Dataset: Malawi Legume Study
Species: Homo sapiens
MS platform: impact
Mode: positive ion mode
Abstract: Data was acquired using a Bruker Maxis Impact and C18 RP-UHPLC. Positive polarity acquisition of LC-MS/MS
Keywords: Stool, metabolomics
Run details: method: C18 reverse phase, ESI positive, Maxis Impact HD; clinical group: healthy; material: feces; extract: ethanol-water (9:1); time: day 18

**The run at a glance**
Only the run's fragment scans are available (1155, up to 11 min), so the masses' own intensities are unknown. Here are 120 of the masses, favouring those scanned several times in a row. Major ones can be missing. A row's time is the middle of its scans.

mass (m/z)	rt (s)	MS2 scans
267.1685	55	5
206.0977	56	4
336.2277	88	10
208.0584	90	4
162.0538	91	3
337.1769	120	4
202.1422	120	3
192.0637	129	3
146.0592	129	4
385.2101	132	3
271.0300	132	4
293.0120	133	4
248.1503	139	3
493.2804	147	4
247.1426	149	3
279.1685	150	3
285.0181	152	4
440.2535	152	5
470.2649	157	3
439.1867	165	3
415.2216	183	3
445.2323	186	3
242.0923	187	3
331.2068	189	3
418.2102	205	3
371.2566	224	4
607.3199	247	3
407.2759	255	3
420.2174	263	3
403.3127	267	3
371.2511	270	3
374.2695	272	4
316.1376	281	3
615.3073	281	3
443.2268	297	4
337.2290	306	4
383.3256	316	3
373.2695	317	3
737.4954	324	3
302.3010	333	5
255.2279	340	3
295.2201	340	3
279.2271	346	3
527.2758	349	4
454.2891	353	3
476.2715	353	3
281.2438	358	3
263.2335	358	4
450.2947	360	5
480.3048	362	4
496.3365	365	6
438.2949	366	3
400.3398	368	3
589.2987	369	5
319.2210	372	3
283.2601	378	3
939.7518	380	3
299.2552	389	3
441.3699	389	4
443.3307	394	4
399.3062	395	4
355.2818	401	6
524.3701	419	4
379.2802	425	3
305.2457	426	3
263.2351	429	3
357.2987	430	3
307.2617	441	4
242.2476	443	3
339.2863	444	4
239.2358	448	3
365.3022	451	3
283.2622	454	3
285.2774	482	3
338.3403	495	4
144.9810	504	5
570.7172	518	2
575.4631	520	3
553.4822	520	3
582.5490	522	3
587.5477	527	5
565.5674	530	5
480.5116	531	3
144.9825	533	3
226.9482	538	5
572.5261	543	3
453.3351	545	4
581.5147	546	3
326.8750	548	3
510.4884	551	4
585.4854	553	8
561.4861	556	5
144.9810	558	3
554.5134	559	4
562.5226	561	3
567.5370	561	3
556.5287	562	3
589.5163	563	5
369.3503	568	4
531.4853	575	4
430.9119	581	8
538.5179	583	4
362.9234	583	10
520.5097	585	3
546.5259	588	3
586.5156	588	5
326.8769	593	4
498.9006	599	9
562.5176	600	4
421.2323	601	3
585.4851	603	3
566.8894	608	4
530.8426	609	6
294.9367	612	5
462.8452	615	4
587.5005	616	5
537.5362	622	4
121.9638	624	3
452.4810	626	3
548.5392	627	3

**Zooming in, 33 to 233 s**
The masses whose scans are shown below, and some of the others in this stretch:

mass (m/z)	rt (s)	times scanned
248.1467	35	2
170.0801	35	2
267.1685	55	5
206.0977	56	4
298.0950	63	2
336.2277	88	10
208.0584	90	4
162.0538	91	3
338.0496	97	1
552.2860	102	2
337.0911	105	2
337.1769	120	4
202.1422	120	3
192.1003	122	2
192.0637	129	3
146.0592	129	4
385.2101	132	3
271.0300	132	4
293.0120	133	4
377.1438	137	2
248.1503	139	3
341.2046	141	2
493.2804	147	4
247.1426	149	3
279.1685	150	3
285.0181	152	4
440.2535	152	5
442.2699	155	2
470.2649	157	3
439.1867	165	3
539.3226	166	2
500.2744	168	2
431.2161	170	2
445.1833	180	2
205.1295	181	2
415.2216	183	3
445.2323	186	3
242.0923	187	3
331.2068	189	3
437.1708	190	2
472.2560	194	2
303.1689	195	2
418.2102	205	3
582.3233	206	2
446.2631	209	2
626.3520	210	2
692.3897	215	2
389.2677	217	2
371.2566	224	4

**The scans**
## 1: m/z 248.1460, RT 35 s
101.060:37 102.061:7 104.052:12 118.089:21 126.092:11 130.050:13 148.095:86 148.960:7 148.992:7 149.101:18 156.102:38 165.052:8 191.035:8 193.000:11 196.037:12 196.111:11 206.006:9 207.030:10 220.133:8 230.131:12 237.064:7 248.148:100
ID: Fragments with one fitting formula: 148.095 C6H14NO3+.

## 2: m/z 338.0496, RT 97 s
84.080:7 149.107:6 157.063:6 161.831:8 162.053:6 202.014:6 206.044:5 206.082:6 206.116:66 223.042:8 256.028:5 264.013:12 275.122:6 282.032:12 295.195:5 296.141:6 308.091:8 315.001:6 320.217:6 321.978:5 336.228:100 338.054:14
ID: Fragments with one fitting formula: 84.080 C5H10N+.

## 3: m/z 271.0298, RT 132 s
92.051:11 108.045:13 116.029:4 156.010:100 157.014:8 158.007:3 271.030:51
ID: [M+H]+, C9H10N4O2S2, Cc1nnc(NS(=O)(=O)c2ccc(N)cc2)s1, sulfamethizole [level 2].
Assigned peaks:
  271.030: precursor
  156.010: C6H6NO2S+ (piece *S(=O)(=O)c1ccc(N)cc1)
  108.045: C6H6NO+

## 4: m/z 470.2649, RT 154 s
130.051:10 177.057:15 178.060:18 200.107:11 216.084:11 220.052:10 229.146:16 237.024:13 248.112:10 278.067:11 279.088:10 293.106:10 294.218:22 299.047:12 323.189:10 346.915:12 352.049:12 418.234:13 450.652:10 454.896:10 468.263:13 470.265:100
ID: Best ion formula, uncertain: C26H36N3O5+. A better scan would help confirm this.

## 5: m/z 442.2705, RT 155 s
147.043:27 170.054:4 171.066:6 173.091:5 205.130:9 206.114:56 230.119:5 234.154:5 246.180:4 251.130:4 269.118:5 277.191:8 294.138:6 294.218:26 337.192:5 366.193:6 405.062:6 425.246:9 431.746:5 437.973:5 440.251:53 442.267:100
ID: Best ion formula, uncertain: C25H36N3O4+. A better scan would help confirm this.
Assigned peaks:
  442.267: precursor
  425.246: C25H33N2O4+ (loss of NH3)
  337.192: C21H25N2O2+
  294.218: C16H28N3O2+
  277.191: C16H25N2O2+
  269.118: C17H17O3+
  246.180: C11H24N3O3+
  206.114: C7H16N3O4+
  173.091: C7H13N2O3+
  147.043: C9H7O2+

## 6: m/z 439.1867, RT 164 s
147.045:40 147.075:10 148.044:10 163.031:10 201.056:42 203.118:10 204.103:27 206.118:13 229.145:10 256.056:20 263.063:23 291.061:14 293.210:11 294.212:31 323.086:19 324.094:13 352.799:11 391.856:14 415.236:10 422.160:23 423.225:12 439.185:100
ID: Best ion formula, uncertain: C24H27N2O6+. A better scan would help confirm this.

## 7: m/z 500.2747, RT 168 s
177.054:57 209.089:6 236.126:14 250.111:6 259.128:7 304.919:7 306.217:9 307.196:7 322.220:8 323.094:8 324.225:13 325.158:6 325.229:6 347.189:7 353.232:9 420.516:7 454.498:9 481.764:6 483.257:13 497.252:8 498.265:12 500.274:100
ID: Ion C27H38N3O6+, likely [M+H]+ of C27H37N3O6; structure open.
Chance of each structure for C27H37N3O6 [M+H]+:
  COc1cc(C=CC(=O)NCCCCNCCCNC(=O)CCc2ccc(O)c(OC)c2)ccc1O (in silico): 6%
  COc1cc(C=CC(=O)NCCCCNCCCNC(O)C=Cc2ccc(O)c(OC)c2)ccc1O: 5%
  not listed: 89%
Assigned peaks:
  500.274: precursor
  353.232: C20H33O5+
  325.158: C24H21O+
  324.225: C17H30N3O3+
  322.220: C15H32NO6+
  306.217: C17H28N3O2+
  259.128: C11H19N2O5+
  236.126: C13H18NO3+
  177.054: C10H9O3+

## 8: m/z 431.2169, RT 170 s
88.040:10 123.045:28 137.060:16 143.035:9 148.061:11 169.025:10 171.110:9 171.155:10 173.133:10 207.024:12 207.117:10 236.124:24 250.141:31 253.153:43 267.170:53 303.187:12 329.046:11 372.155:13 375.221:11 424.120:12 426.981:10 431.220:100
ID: Best ion formula, uncertain: C23H31N2O6+.
Assigned peaks:
  431.220: precursor
  303.187: C21H23N2+
  267.170: C14H23N2O3+
  253.153: C13H21N2O3+
  250.141: C14H20NO3+
  207.117: C16H15+
  173.133: C13H17+
  169.025: C6H5N2O4+
  148.061: C5H10NO4+
  137.060: C8H9O2+
  123.045: C7H7O2+
  88.040: C3H6NO2+

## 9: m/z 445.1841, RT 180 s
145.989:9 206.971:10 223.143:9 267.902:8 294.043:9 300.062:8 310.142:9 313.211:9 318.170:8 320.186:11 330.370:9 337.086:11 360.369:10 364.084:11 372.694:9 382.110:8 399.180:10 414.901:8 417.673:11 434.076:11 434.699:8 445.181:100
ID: Best ion formula, uncertain: C22H30NaO8+. Another ion of the same compound would help confirm this.

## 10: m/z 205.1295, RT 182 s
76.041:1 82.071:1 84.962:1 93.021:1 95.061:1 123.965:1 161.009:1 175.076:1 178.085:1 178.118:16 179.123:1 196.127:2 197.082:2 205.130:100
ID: Best ion formula, uncertain: C10H18N2NaO+.
Assigned peaks:
  205.130: precursor
  178.118: C9H17NNaO+ (loss of HCN)

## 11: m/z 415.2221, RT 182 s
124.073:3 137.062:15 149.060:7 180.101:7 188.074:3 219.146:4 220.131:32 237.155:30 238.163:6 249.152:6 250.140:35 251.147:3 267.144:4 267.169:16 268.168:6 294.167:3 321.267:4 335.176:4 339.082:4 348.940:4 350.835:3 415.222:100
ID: Best ion formula, uncertain: C23H31N2O5+. A better scan would help confirm this.
Assigned peaks:
  415.222: precursor
  335.176: C21H23N2O2+
  294.167: C16H24NO4+
  268.168: C18H22NO+
  267.169: C14H23N2O3+
  238.163: C10H24NO5+
  180.101: C10H14NO2+
  149.060: C9H9O2+

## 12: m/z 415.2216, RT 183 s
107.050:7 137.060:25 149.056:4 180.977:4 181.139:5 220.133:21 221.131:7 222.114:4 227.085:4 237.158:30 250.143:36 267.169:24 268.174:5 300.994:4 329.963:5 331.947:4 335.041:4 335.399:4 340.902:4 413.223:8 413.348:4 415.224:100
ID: Best ion formula, uncertain: C23H31N2O5+. A better scan would help confirm this.
Assigned peaks:
  415.224: precursor
  267.169: C14H23N2O3+
  250.143: C14H20NO3+
  237.158: C13H21N2O2+
  227.085: C18H11+
  221.131: C17H17+
  220.133: C13H18NO2+
  149.056: C4H9N2O4+
  137.060: C8H9O2+

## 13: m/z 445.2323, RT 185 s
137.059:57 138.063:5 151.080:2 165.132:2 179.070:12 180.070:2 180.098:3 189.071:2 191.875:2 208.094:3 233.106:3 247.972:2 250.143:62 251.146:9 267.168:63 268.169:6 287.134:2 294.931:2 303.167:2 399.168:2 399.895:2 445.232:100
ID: [M+H]+ of C24H32N2O6; best candidate, uncertain: JBIR-94, COc1cc(CCC(=O)NCCCCNC(=O)CCc2ccc(O)c(OC)c2)ccc1O.
Chance of each structure for C24H32N2O6 [M+H]+:
  JBIR-94, COc1cc(CCC(=O)NCCCCNC(=O)CCc2ccc(O)c(OC)c2)ccc1O: 65%
  not listed: 35%
Assigned peaks:
  445.232: precursor
  250.143: C14H20NO3+
  233.106: C16H13N2+
  179.070: C10H11O3+
  137.059: C8H9O2+

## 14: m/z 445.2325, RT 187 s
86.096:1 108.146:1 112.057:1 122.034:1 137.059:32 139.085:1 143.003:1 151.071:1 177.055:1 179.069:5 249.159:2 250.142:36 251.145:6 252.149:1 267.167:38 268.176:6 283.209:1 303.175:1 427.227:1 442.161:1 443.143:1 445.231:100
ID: [M+H]+ of C24H32N2O6; best candidate, uncertain: JBIR-94, COc1cc(CCC(=O)NCCCCNC(=O)CCc2ccc(O)c(OC)c2)ccc1O.
Chance of each structure for C24H32N2O6 [M+H]+:
  JBIR-94, COc1cc(CCC(=O)NCCCCNC(=O)CCc2ccc(O)c(OC)c2)ccc1O: 65%
  not listed: 35%
Assigned peaks:
  268.176: C11H26NO6+
  250.142: C14H20NO3+
  249.159: C14H21N2O2+
  179.069: C10H11O3+
  137.059: C8H9O2+

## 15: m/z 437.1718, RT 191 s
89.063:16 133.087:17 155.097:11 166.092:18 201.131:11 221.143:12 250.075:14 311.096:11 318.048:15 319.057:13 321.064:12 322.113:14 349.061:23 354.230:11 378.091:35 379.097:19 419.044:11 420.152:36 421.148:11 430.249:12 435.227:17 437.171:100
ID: Best ion formula, uncertain: C24H25N2O6+. A better scan would help confirm this.

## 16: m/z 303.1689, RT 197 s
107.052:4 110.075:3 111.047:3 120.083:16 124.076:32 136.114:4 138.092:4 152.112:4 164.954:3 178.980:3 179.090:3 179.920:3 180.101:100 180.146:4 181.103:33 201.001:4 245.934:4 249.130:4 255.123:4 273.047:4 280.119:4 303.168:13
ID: Ion C17H23N2O3+, likely [M+H]+ of C17H22N2O3; structure open. A better scan would help confirm this.
Assigned peaks:
  303.168: precursor
  180.101: C10H14NO2+
  124.076: C7H10NO+

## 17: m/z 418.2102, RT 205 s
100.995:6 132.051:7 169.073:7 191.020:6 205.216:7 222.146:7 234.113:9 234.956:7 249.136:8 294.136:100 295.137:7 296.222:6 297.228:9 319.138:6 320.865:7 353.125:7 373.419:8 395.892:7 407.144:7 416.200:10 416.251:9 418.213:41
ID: Best ion formula, uncertain: C25H28N3O3+. A better scan would help confirm this.
Assigned peaks:
  418.213: precursor
  249.136: C17H17N2+
  234.113: C13H16NO3+

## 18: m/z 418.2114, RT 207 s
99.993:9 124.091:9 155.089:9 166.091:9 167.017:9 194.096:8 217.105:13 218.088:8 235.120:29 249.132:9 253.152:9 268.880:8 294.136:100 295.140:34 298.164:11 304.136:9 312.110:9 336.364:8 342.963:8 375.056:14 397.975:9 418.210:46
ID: Ion C25H28N3O3+, likely [M+H]+ of C25H27N3O3; structure open. A better scan would help confirm this.
Chance of each structure:
  Milveterol, O=CNc1cc(C(O)CNCCc2ccc(NCC(O)c3ccccc3)cc2)ccc1O as [M+H-H2O]+: 7%
  CCc1cc(C(=O)OOCc2ccccc2)c(C)nc1-c1ccc2c(ccn2C)c1 as [M+NH4]+: 5%
  not listed: 88%
Assigned peaks:
  418.210: precursor
  253.152: C13H21N2O3+
  194.096: C14H12N+

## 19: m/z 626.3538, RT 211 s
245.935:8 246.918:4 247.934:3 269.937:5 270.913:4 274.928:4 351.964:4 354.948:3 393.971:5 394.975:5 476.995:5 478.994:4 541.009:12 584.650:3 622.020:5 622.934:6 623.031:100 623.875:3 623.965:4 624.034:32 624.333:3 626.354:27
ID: Best ion formula, uncertain: C30H53NNaO11+. Another ion of the same compound would help confirm this. Much of the strong signal is not assigned to this ion.

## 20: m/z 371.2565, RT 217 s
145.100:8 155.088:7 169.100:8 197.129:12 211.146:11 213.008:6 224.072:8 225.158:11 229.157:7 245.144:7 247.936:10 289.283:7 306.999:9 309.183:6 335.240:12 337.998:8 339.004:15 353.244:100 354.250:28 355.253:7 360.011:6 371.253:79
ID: Precursor loses H2O to 353.244. Ranked ion formulas (unconfirmed): C19H35N2O5+ 0.17.

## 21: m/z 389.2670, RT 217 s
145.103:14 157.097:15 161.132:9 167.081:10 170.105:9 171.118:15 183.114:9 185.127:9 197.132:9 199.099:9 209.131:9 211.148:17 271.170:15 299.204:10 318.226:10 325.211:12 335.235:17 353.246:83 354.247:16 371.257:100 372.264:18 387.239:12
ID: The ion is C24H37O4+.
Assigned peaks:
  371.257: C24H35O3+ (loss of H2O)
  353.246: C24H33O2+ (loss of 2 H2O)
  335.235: C24H31O+ (loss of 3 H2O)
  271.170: C18H23O2+
  211.148: C16H19+
  209.131: C16H17+
  197.132: C15H17+
  161.132: C12H17+

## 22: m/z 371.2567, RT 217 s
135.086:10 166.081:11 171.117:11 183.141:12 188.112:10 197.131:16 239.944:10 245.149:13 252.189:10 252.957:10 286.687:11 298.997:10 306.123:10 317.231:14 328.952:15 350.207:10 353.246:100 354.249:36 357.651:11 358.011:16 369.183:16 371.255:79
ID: The ion is C24H35O3+. A better scan would help confirm this.

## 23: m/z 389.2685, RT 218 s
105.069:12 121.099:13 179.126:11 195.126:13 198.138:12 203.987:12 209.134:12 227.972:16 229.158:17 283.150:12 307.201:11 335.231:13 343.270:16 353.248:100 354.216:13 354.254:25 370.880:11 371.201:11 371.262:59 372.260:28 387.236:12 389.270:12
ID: Ion C24H37O4+, likely [M+H]+ of C24H36O4; structure open.

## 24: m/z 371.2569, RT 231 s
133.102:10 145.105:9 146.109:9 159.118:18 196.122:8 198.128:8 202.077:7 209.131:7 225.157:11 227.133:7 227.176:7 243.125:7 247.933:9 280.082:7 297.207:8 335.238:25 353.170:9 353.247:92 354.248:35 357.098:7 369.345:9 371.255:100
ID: Best ion formula, uncertain: C24H35O3+.
Assigned peaks:
  371.255: precursor
  353.247: C24H33O2+ (loss of H2O)
  335.238: C24H31O+ (loss of 2 H2O)
  209.131: C16H17+
  133.102: C10H13+

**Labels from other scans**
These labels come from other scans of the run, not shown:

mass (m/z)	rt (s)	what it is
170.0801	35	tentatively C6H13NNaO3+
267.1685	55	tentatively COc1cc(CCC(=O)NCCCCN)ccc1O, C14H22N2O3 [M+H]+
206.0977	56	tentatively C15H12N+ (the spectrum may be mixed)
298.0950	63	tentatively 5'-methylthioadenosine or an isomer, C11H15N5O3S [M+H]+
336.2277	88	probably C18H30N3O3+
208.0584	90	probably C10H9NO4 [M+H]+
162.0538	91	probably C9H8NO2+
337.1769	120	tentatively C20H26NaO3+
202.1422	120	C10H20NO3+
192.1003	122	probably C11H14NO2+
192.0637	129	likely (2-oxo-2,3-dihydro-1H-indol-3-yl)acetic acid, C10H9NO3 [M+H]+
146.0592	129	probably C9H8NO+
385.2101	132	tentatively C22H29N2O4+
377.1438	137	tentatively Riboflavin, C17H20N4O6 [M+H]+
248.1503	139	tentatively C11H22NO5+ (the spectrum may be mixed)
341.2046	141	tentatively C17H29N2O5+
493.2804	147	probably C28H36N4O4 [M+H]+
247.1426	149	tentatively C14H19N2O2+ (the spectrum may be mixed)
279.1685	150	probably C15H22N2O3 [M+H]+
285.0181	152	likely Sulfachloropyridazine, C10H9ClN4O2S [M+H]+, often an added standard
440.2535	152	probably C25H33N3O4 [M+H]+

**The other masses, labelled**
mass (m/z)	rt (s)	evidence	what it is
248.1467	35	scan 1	not assigned
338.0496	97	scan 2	not assigned
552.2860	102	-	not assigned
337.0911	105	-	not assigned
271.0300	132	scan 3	putatively sulfamethizole, C9H10N4O2S2 [M+H]+, often an added standard
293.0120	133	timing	probably [M+Na]+ of the molecule that gives 271.0300 (putatively sulfamethizole), often an added standard
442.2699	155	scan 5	tentatively C25H36N3O4+
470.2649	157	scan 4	tentatively C26H36N3O5+
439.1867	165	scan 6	tentatively C24H27N2O6+
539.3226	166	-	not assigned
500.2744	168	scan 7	probably C27H37N3O6 [M+H]+
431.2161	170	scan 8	tentatively C23H31N2O6+
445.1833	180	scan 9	tentatively C22H30NaO8+
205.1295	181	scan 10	tentatively C10H18N2NaO+
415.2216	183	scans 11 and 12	tentatively C23H31N2O5+
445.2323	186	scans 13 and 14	tentatively JBIR-94, C24H32N2O6 [M+H]+
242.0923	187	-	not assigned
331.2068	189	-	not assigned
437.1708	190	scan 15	tentatively C24H25N2O6+
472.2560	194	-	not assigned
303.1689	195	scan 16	probably C17H22N2O3 [M+H]+
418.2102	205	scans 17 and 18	probably C25H27N3O3 [M+H]+
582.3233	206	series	probably an ethoxylated polymer, one of a series 44.026 Da apart in neutral mass
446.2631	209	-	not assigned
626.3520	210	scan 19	tentatively C30H53NNaO11+ (the spectrum may be mixed), in a PEG-type series, so probably a contaminant
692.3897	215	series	probably an ethoxylated polymer, one of a series 44.026 Da apart in neutral mass
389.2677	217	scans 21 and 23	probably C24H36O4 [M+H]+
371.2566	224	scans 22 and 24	probably C24H35O3+

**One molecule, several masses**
- At 132 s, 2 masses probably come from one molecule, putatively sulfamethizole (C9H10N4O2S2), often an added standard: 271.0300 [M+H]+ and 293.0120 [M+Na]+.